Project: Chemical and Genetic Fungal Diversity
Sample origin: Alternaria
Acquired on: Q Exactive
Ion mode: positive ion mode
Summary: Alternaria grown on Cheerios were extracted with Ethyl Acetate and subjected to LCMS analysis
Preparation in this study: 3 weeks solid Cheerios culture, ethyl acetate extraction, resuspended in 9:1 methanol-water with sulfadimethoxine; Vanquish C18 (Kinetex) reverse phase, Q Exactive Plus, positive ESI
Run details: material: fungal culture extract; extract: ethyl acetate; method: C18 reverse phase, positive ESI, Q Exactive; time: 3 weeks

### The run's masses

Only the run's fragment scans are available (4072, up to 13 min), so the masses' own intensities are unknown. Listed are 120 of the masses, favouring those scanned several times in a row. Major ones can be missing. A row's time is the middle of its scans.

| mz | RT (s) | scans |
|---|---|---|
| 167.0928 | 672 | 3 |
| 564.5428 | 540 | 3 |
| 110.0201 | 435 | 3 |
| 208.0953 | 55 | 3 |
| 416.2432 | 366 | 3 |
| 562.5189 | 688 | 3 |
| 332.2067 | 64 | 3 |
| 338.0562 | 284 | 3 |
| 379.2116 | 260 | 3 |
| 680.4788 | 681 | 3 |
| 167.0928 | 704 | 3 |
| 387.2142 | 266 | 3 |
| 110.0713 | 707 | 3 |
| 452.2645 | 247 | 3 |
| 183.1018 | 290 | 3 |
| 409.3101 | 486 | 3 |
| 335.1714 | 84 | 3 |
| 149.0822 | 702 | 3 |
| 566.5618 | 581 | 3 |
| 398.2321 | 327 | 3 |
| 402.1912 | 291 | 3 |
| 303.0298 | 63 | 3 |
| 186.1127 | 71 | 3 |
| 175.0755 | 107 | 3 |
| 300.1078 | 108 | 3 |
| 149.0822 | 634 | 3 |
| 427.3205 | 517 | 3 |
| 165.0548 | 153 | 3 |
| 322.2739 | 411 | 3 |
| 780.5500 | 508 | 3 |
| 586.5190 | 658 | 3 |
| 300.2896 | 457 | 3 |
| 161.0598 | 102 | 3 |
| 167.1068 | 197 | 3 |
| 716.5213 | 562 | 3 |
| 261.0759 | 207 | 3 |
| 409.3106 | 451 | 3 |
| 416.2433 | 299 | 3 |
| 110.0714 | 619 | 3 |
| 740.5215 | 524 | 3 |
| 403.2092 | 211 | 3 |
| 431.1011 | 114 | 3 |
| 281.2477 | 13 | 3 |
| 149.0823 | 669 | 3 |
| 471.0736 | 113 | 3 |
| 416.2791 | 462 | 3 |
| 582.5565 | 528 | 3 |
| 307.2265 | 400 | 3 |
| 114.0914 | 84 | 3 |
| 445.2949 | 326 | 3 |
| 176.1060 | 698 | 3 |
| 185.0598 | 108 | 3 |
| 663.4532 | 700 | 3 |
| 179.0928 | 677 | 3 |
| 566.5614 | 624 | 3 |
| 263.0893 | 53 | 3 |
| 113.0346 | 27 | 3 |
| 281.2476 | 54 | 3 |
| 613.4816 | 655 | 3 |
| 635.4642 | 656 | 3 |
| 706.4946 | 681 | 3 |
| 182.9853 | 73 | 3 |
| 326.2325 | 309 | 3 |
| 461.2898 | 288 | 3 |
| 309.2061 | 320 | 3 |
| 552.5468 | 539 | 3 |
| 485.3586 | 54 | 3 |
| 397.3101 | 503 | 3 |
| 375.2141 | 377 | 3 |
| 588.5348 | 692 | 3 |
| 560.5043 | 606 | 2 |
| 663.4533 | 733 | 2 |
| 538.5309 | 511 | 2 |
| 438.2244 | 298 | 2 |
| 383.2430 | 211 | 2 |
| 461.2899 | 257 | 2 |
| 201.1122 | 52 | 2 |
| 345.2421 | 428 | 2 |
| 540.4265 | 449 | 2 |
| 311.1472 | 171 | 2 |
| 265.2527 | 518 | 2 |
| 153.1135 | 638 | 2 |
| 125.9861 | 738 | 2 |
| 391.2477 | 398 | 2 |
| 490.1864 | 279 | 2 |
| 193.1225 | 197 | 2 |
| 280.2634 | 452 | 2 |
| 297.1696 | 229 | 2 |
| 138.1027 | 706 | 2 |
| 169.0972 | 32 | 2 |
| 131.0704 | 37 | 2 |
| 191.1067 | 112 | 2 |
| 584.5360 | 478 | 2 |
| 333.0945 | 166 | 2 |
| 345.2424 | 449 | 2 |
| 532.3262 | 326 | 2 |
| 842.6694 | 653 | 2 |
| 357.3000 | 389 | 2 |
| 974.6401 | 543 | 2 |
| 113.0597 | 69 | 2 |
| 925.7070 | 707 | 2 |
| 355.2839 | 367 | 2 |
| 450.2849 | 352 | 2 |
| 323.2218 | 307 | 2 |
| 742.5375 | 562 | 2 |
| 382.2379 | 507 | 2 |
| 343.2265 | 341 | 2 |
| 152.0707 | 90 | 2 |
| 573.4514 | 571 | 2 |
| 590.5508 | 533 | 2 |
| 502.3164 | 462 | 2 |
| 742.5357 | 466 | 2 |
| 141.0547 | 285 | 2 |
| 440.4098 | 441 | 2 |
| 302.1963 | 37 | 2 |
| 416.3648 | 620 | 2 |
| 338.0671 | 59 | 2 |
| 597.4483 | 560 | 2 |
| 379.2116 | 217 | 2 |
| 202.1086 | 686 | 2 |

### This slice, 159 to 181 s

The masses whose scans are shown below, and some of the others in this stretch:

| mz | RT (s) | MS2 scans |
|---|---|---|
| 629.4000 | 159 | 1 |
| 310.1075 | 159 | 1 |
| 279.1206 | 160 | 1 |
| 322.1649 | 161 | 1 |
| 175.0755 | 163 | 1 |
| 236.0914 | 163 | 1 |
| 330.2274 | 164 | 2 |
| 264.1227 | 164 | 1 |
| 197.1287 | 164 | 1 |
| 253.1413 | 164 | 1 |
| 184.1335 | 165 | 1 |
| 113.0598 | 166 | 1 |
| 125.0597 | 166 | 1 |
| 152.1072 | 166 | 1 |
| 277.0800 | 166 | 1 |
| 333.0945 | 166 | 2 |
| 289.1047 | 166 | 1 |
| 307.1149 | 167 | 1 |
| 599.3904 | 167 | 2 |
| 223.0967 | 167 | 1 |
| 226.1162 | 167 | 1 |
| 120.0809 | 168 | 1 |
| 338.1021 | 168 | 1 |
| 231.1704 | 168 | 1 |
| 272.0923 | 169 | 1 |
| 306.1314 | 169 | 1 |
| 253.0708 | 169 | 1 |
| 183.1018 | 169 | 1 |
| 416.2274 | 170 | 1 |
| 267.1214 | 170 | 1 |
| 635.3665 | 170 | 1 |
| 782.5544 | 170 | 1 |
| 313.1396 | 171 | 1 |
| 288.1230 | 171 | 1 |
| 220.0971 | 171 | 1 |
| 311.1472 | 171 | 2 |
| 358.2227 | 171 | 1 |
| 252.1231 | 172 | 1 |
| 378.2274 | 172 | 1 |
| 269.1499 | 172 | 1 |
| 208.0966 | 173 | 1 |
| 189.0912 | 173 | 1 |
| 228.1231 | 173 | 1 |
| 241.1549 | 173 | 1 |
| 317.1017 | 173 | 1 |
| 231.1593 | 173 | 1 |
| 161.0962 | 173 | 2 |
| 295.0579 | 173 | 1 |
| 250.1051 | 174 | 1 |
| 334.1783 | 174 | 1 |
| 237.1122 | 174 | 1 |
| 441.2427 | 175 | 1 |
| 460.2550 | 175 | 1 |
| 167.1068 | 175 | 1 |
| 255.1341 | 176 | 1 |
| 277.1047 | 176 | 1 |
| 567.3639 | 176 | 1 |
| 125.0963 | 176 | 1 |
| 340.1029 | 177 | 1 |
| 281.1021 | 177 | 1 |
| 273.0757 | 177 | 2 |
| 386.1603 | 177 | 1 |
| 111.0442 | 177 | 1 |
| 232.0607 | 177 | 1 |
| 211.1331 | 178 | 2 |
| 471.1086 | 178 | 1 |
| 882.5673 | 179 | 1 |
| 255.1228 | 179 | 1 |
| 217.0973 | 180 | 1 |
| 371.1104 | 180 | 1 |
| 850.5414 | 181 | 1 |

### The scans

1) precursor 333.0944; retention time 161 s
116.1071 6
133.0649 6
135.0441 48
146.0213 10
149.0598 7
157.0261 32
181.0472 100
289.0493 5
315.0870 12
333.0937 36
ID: Likely formula C15H18O7 ([M+Na]+, ion C15H18NaO7+). Confidence 0.96. Class: Benzene and substituted derivatives.
Annotated peaks:
- 133.0649 C9H9O+
- 135.0441 C8H7O2+
- 149.0598 C9H9O2+
- 157.0261 C8H6NaO2+
- 181.0472 C7H10NaO4+
- 333.0937 precursor

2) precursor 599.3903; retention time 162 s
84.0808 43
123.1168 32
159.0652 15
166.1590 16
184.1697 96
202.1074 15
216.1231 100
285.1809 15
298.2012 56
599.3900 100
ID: Ion formula probably C31H55N2O9+. Confidence 0.67.
Annotated peaks:
- 84.0808 C5H10N+
- 123.1168 C9H15+
- 159.0652 C7H11O4+
- 166.1590 C11H20N+
- 184.1697 C11H22NO+
- 202.1074 C9H16NO4+
- 216.1231 C10H18NO4+
- 285.1809 C14H25N2O4+
- 298.2012 C16H28NO4+
- 599.3900 precursor

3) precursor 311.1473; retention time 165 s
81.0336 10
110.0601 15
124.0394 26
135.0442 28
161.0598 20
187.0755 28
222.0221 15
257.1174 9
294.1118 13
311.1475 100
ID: By mass alone: 124.0394 C6H6NO2+, 110.0601 C6H8NO+, 81.0336 C5H5O+.

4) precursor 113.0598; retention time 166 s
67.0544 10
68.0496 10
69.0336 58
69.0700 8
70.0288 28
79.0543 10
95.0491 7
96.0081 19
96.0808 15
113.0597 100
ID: Ion formula C6H9O2+; adduct and structure open. Confidence 1.00.
Structure candidates for C6H10O3 [M+H-H2O]+, most likely first:
- (Hydroxyethyl)methacrylate, C=C(C)C(=O)OCCO: 0.14
- other: 0.86
Annotated peaks:
- 67.0544 C5H7+ (CH2O2 lost)
- 69.0336 C4H5O+ (C2H4O lost)
- 69.0700 C5H9+ (CO2 lost)
- 95.0491 C6H7O+ (H2O lost)
- 113.0597 precursor

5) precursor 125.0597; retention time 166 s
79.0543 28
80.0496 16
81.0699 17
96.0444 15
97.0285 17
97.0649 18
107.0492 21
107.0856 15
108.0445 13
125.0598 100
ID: Likely formula C7H8O2 ([M+H]+, ion C7H9O2+). Confidence 0.85.
Annotated peaks:
- 79.0543 C6H7+ (CH2O2 lost)
- 81.0699 C6H9+ (CO2 lost)
- 97.0285 C5H5O2+ (C2H4 lost)
- 97.0649 C6H9O+ (CO lost)
- 107.0492 C7H7O+ (H2O lost)
- 125.0598 precursor

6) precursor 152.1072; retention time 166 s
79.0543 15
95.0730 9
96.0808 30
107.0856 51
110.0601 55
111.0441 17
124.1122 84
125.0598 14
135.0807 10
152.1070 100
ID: Ion formula C9H14NO+; adduct and structure open. Confidence 1.00.
Annotated peaks:
- 79.0543 C6H7+ (C3H7NO lost)
- 96.0808 C6H10N+ (C3H4O lost)
- 107.0856 C8H11+ (CH3NO lost)
- 110.0601 C6H8NO+ (C3H6 lost)
- 124.1122 C8H14N+ (CO lost)
- 135.0807 C9H11O+ (NH3 lost)
- 152.1070 precursor

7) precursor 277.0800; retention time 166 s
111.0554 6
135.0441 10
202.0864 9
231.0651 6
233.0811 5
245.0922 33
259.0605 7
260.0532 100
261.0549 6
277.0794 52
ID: Probably not a sample metabolite as such: calcium adduct ion, CaC7H20NO6Na+. Confidence 0.62.

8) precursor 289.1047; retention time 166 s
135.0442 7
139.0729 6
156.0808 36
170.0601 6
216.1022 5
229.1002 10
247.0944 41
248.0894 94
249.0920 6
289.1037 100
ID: Ion formula probably C14H18NaO5+. This scan alone may not settle the call.

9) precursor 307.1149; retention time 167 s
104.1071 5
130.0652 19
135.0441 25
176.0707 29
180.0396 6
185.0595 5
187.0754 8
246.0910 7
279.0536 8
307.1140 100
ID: Ion formula probably C14H20NaO6+. This ion alone may not settle the call.

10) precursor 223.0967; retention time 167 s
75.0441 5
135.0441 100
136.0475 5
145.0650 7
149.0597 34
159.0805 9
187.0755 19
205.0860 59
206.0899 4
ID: Likely formula C12H14O4 ([M+H]+, ion C12H15O4+). Confidence 0.85.
Annotated peaks:
- 75.0441 C3H7O2+
- 135.0441 C8H7O2+ (C4H8O2 lost)
- 145.0650 C10H9O+ (C2H6O3 lost)
- 149.0597 C9H9O2+ (C3H6O2 lost)
- 159.0805 C11H11O+ (CH2O2 + H2O lost)
- 187.0755 C12H11O2+ (2 H2O lost)
- 205.0860 C12H13O3+ (H2O lost)

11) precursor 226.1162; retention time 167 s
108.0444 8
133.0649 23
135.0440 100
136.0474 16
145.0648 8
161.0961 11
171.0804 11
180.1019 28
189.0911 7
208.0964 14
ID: Not annotated.

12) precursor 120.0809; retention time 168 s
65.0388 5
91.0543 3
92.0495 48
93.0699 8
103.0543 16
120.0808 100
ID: Ion formula C8H10N+; adduct and structure open. Confidence 1.00.
Annotated peaks:
- 65.0388 C5H5+ (C3H5N lost)
- 91.0543 C7H7+ (CH3N lost)
- 92.0495 C6H6N+ (C2H4 lost)
- 93.0699 C7H9+ (HCN lost)
- 103.0543 C8H7+ (NH3 lost)
- 120.0808 precursor

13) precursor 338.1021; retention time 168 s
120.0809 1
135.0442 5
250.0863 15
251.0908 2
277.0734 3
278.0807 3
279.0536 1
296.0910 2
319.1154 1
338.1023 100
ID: Ion formula C19H16NO5+; adduct and structure open. Confidence 1.00.
Annotated peaks:
- 120.0809 C8H10N+
- 135.0442 C8H7O2+
- 250.0863 C16H12NO2+ (C3H4O3 lost)
- 277.0734 C17H11NO3+•
- 278.0807 C17H12NO3+ (C2H4O2 lost)
- 296.0910 C17H14NO4+ (C2H2O lost)
- 338.1023 precursor

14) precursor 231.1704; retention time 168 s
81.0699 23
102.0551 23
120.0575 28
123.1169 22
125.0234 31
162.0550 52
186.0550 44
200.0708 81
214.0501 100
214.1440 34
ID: Ion formula C11H23N2O3+; adduct and structure open. This scan alone may not settle the call.

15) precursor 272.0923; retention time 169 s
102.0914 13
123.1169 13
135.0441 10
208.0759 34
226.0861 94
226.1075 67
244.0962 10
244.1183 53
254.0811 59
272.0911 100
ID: Neutral losses: H2O to 254.0811, CH2O2 to 226.0861, CH2O2 + H2O to 208.0759. By mass alone: 102.0914 C5H12NO+.

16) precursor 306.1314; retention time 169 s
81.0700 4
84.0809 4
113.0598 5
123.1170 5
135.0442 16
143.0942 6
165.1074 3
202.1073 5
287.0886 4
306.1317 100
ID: Ion formula probably C14H21NNaO5+. This ion alone may not settle the call. Confidence 0.83.
Annotated peaks:
- 81.0700 C6H9+
- 84.0809 C5H10N+
- 113.0598 C6H9O2+
- 123.1170 C9H15+
- 135.0442 C8H7O2+
- 202.1073 C9H16NO4+
- 306.1317 precursor

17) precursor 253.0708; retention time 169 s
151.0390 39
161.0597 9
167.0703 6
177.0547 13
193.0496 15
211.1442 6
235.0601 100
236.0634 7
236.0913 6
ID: Likely formula C12H12O6 ([M+H]+, ion C12H13O6+). Confidence 0.98.
Structure candidates for C12H12O6 [M+H]+, most likely first:
- Cc1cc(O)cc2c1C(=O)CC(O)(CC(=O)O)O2 (in silico): 0.10
- 5-(2,4-dihydroxy-6-methylphenyl)-3,5-dioxopentanoic acid, Cc1cc(O)cc(O)c1C(=O)CC(=O)CC(=O)O: 0.06
- CC1(O)CC(=O)c2c(CC(=O)O)cc(O)cc2O1 (in silico): 0.06
- other: 0.78
Annotated peaks:
- 151.0390 C8H7O3+
- 161.0597 C10H9O2+ (C2H4O4 lost)
- 167.0703 C9H11O3+ (C3H2O3 lost)
- 177.0547 C10H9O3+ (C2H4O3 lost)
- 193.0496 C10H9O4+ (C2H4O2 lost)
- 235.0601 C12H11O5+ (H2O lost)

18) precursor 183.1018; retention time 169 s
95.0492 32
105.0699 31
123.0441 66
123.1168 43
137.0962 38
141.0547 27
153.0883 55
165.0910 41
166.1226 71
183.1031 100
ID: Likely formula C10H14O3 ([M+H]+, ion C10H15O3+). Confidence 0.89.
Annotated peaks:
- 95.0492 C6H7O+ (C4H8O2 lost)
- 105.0699 C8H9+ (C2H6O3 lost)
- 123.0441 C7H7O2+ (C3H8O lost)
- 137.0962 C9H13O+ (CH2O2 lost)
- 141.0547 C7H9O3+ (C3H6 lost)
- 165.0910 C10H13O2+ (H2O lost)
- 183.1031 precursor

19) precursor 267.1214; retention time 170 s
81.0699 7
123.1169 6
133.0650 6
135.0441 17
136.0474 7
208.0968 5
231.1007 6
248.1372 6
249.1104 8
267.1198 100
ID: Neutral losses: H2O to 249.1104, 2 H2O to 231.1007. By mass alone: 123.1169 C9H15+, 81.0699 C6H9+.

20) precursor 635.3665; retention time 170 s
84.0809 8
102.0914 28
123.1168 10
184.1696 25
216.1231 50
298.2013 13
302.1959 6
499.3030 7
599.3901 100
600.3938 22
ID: Neutral losses: HCl to 599.3901. By mass alone: 123.1168 C9H15+, 102.0914 C5H12NO+, 84.0809 C5H10N+.

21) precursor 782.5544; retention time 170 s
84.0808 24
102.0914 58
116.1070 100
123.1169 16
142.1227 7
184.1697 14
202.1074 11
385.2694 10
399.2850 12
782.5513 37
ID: By mass alone: 142.1227 C8H16NO+, 123.1169 C9H15+, 116.1070 C6H14NO+, 102.0914 C5H12NO+, 84.0808 C5H10N+. Commonly read as 84.0808 (lysine or pipecolate immonium), though other structures fit.

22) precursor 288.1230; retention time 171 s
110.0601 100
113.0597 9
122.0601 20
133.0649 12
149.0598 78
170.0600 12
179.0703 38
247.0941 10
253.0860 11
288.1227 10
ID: Ion formula C16H18NO4+; adduct and structure open. Confidence 1.00.
Annotated peaks:
- 110.0601 C6H8NO+
- 113.0597 C6H9O2+
- 122.0601 C7H8NO+
- 133.0649 C9H9O+
- 149.0598 C9H9O2+
- 170.0600 C11H8NO+
- 179.0703 C10H11O3+
- 253.0860 C16H13O3+ (H2O + NH3 lost)
- 288.1227 precursor

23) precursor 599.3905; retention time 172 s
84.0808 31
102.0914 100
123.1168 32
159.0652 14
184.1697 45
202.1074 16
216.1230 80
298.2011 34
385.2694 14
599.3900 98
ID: Tentative formulas, best first: C31H55N2O9+ 0.66. If C31H55N2O9+: peaks explained: 385.2694 C20H37N2O5+, 298.2011 C16H28NO4+, 216.1230 C10H18NO4+, 202.1074 C9H16NO4+, 184.1697 C11H22NO+, 159.0652 C7H11O4+, 123.1168 C9H15+, 102.0914 C5H12NO+, 84.0808 C5H10N+.

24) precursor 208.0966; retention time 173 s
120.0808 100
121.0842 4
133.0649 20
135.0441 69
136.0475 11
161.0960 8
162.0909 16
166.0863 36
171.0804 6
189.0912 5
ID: Ion formula probably C11H14NO3+. Confidence 0.78.
Annotated peaks:
- 120.0808 C8H10N+ (C3H4O3 lost)
- 133.0649 C9H9O+ (C2H5NO2 lost)
- 135.0441 C8H7O2+ (C3H7NO lost)
- 162.0909 C10H12NO+ (CH2O2 lost)
- 166.0863 C9H12NO2+ (C2H2O lost)

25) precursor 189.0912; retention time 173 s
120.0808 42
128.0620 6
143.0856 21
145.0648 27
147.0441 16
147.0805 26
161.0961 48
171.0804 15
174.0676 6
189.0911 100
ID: Neutral losses: CO to 161.0961, C2H2O to 147.0805, C3H6 to 147.0441, CH2O2 to 143.0856. By mass alone: 143.0856 C11H11+, 120.0808 C8H10N+. Commonly read as 120.0808 (phenylalanine immonium), though other structures fit.

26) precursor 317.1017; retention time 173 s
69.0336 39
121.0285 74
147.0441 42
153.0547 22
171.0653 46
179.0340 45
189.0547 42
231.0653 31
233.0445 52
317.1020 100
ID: By mass alone: 171.0653 C8H11O4+, 153.0547 C8H9O3+, 69.0336 C4H5O+.

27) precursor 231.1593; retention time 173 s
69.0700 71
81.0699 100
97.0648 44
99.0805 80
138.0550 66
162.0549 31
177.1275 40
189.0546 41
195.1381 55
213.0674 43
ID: Likely formula C12H22O4 ([M+H]+, ion C12H23O4+). Confidence 0.84.
Annotated peaks:
- 69.0700 C5H9+
- 81.0699 C6H9+
- 97.0648 C6H9O+
- 99.0805 C6H11O+
- 177.1275 C12H17O+ (3 H2O lost)
- 195.1381 C12H19O2+ (2 H2O lost)

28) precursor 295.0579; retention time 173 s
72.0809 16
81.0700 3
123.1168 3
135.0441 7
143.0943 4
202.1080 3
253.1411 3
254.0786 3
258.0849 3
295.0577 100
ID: By mass alone: 81.0700 C6H9+, 72.0809 C4H10N+.

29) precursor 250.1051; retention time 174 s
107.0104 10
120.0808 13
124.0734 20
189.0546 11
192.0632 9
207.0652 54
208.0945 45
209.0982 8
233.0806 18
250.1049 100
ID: Likely formula C11H17NO4 ([M+Na]+, ion C11H17NNaO4+). Confidence 0.78.
Annotated peaks:
- 107.0104 C4H4NaO2+
- 120.0808 C8H10N+
- 124.0734 C5H11NNaO+
- 192.0632 C8H11NNaO3+ (C3H6O lost)
- 208.0945 C9H15NNaO3+ (C2H2O lost)
- 250.1049 precursor

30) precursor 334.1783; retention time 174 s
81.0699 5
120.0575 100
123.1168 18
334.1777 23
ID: Likely formula C16H28ClNO4 ([M+H]+, ion C16H29ClNO4+). Confidence 0.77.
Structure candidates for C16H28ClNO4 [M+H]+, most likely first:
- CC1(C)CC(OC(=O)CCCC(=O)O)CC(C)(C)N1CCCl (in silico): 0.14
- other: 0.86
Annotated peaks:
- 81.0699 C6H9+
- 120.0575 C5H11ClN+
- 123.1168 C9H15+
- 334.1777 precursor

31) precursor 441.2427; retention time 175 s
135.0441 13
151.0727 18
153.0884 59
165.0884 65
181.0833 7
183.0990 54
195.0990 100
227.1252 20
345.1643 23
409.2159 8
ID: No annotation.

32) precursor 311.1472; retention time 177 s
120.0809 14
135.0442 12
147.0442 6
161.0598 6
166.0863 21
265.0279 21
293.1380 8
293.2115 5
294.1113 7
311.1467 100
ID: By mass alone: 166.0863 C9H12NO2+, 120.0809 C8H10N+. Commonly read as 120.0809 (phenylalanine immonium), though other structures fit.

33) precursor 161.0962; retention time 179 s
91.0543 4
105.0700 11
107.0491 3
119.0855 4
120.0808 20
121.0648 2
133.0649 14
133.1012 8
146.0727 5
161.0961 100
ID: Neutral losses: CO to 133.1012, C2H4 to 133.0649, C2H2O to 119.0855. By mass alone: 133.1012 C10H13+, 121.0648 C8H9O+, 120.0808 C8H10N+, 119.0855 C9H11+, 107.0491 C7H7O+, 105.0700 C8H9+, 91.0543 C7H7+. Commonly read as 120.0808 (phenylalanine immonium), 91.0543 (benzyl or tropylium), though other structures fit.

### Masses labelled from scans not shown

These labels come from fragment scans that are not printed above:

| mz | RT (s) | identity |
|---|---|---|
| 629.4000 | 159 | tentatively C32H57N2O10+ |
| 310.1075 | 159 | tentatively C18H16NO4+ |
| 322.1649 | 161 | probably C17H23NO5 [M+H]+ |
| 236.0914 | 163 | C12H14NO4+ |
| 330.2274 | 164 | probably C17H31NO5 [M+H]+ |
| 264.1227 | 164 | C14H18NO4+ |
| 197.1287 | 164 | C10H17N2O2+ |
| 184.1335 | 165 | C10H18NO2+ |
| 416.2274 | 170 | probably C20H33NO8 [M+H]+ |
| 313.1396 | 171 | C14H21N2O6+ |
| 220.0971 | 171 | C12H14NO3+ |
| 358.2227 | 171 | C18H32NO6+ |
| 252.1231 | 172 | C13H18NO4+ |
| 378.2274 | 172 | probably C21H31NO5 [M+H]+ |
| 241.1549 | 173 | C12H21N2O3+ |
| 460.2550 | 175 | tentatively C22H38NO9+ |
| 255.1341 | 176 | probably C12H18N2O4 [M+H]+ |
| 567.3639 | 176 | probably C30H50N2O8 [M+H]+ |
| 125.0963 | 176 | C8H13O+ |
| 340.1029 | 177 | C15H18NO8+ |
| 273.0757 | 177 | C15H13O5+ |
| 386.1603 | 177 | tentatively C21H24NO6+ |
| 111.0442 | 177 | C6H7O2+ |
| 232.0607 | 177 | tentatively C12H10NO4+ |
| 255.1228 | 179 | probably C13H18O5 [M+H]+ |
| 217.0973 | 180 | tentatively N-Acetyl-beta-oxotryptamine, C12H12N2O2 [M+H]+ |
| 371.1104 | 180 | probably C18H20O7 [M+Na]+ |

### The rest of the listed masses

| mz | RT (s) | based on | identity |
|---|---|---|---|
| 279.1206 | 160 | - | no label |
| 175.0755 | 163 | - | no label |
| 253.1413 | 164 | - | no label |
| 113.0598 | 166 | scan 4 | C6H9O2+ |
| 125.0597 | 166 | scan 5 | probably C7H8O2 [M+H]+ |
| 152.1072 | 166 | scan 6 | C9H14NO+ |
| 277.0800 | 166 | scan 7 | probably a calcium adduct ion |
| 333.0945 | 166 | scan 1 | probably C15H18O7 [M+Na]+ |
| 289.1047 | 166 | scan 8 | tentatively C14H18NaO5+ |
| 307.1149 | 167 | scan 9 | tentatively C14H20NaO6+ |
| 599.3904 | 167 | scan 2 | tentatively C31H55N2O9+ |
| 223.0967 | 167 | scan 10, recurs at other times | probably C12H14O4 [M+H]+ (perhaps background, or a peak's tail) |
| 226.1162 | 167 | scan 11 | no label |
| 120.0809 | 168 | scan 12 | C8H10N+ |
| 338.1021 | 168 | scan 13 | C19H16NO5+ |
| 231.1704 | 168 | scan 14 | probably C11H23N2O3+ |
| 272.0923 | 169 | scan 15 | no label |
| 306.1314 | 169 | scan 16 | tentatively C14H21NNaO5+ |
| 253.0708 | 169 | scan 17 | probably C12H12O6 [M+H]+ |
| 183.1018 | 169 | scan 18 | probably C10H14O3 [M+H]+ |
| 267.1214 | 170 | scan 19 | no label |
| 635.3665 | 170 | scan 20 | no label |
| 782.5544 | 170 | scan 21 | no label |
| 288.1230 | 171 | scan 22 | C16H18NO4+ |
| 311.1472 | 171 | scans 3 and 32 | no label |
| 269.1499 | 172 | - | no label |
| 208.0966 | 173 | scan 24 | tentatively C11H14NO3+ |
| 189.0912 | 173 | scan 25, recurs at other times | no label (perhaps background, or a peak's tail) |
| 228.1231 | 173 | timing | probably [M+H]+ of the molecule that gives 250.1051 (C11H17NO4) |
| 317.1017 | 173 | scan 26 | no label |
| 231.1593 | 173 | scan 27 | probably C12H22O4 [M+H]+ |
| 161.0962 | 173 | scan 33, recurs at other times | no label (perhaps background, or a peak's tail) |
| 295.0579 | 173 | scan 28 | no label |
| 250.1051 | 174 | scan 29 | probably C11H17NO4 [M+Na]+ |
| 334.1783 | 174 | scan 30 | probably C16H28ClNO4 [M+H]+ |
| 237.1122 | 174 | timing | probably [M+H-H2O]+ of the molecule that gives 255.1228 (C13H18O5) |
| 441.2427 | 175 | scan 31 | no label |
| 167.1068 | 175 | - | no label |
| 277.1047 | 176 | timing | probably [M+Na]+ of the molecule that gives 255.1228 (C13H18O5) |
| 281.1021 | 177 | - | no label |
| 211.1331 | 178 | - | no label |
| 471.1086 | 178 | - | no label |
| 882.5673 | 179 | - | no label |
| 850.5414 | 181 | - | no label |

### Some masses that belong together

- At 174 s, 2 masses probably come from one molecule, C11H17NO4: 250.1051 [M+Na]+ and 228.1231 [M+H]+.
- At 179 s, 3 masses probably come from one molecule, C13H18O5: 255.1228 [M+H]+, 277.1047 [M+Na]+ and 237.1122 [M+H-H2O]+.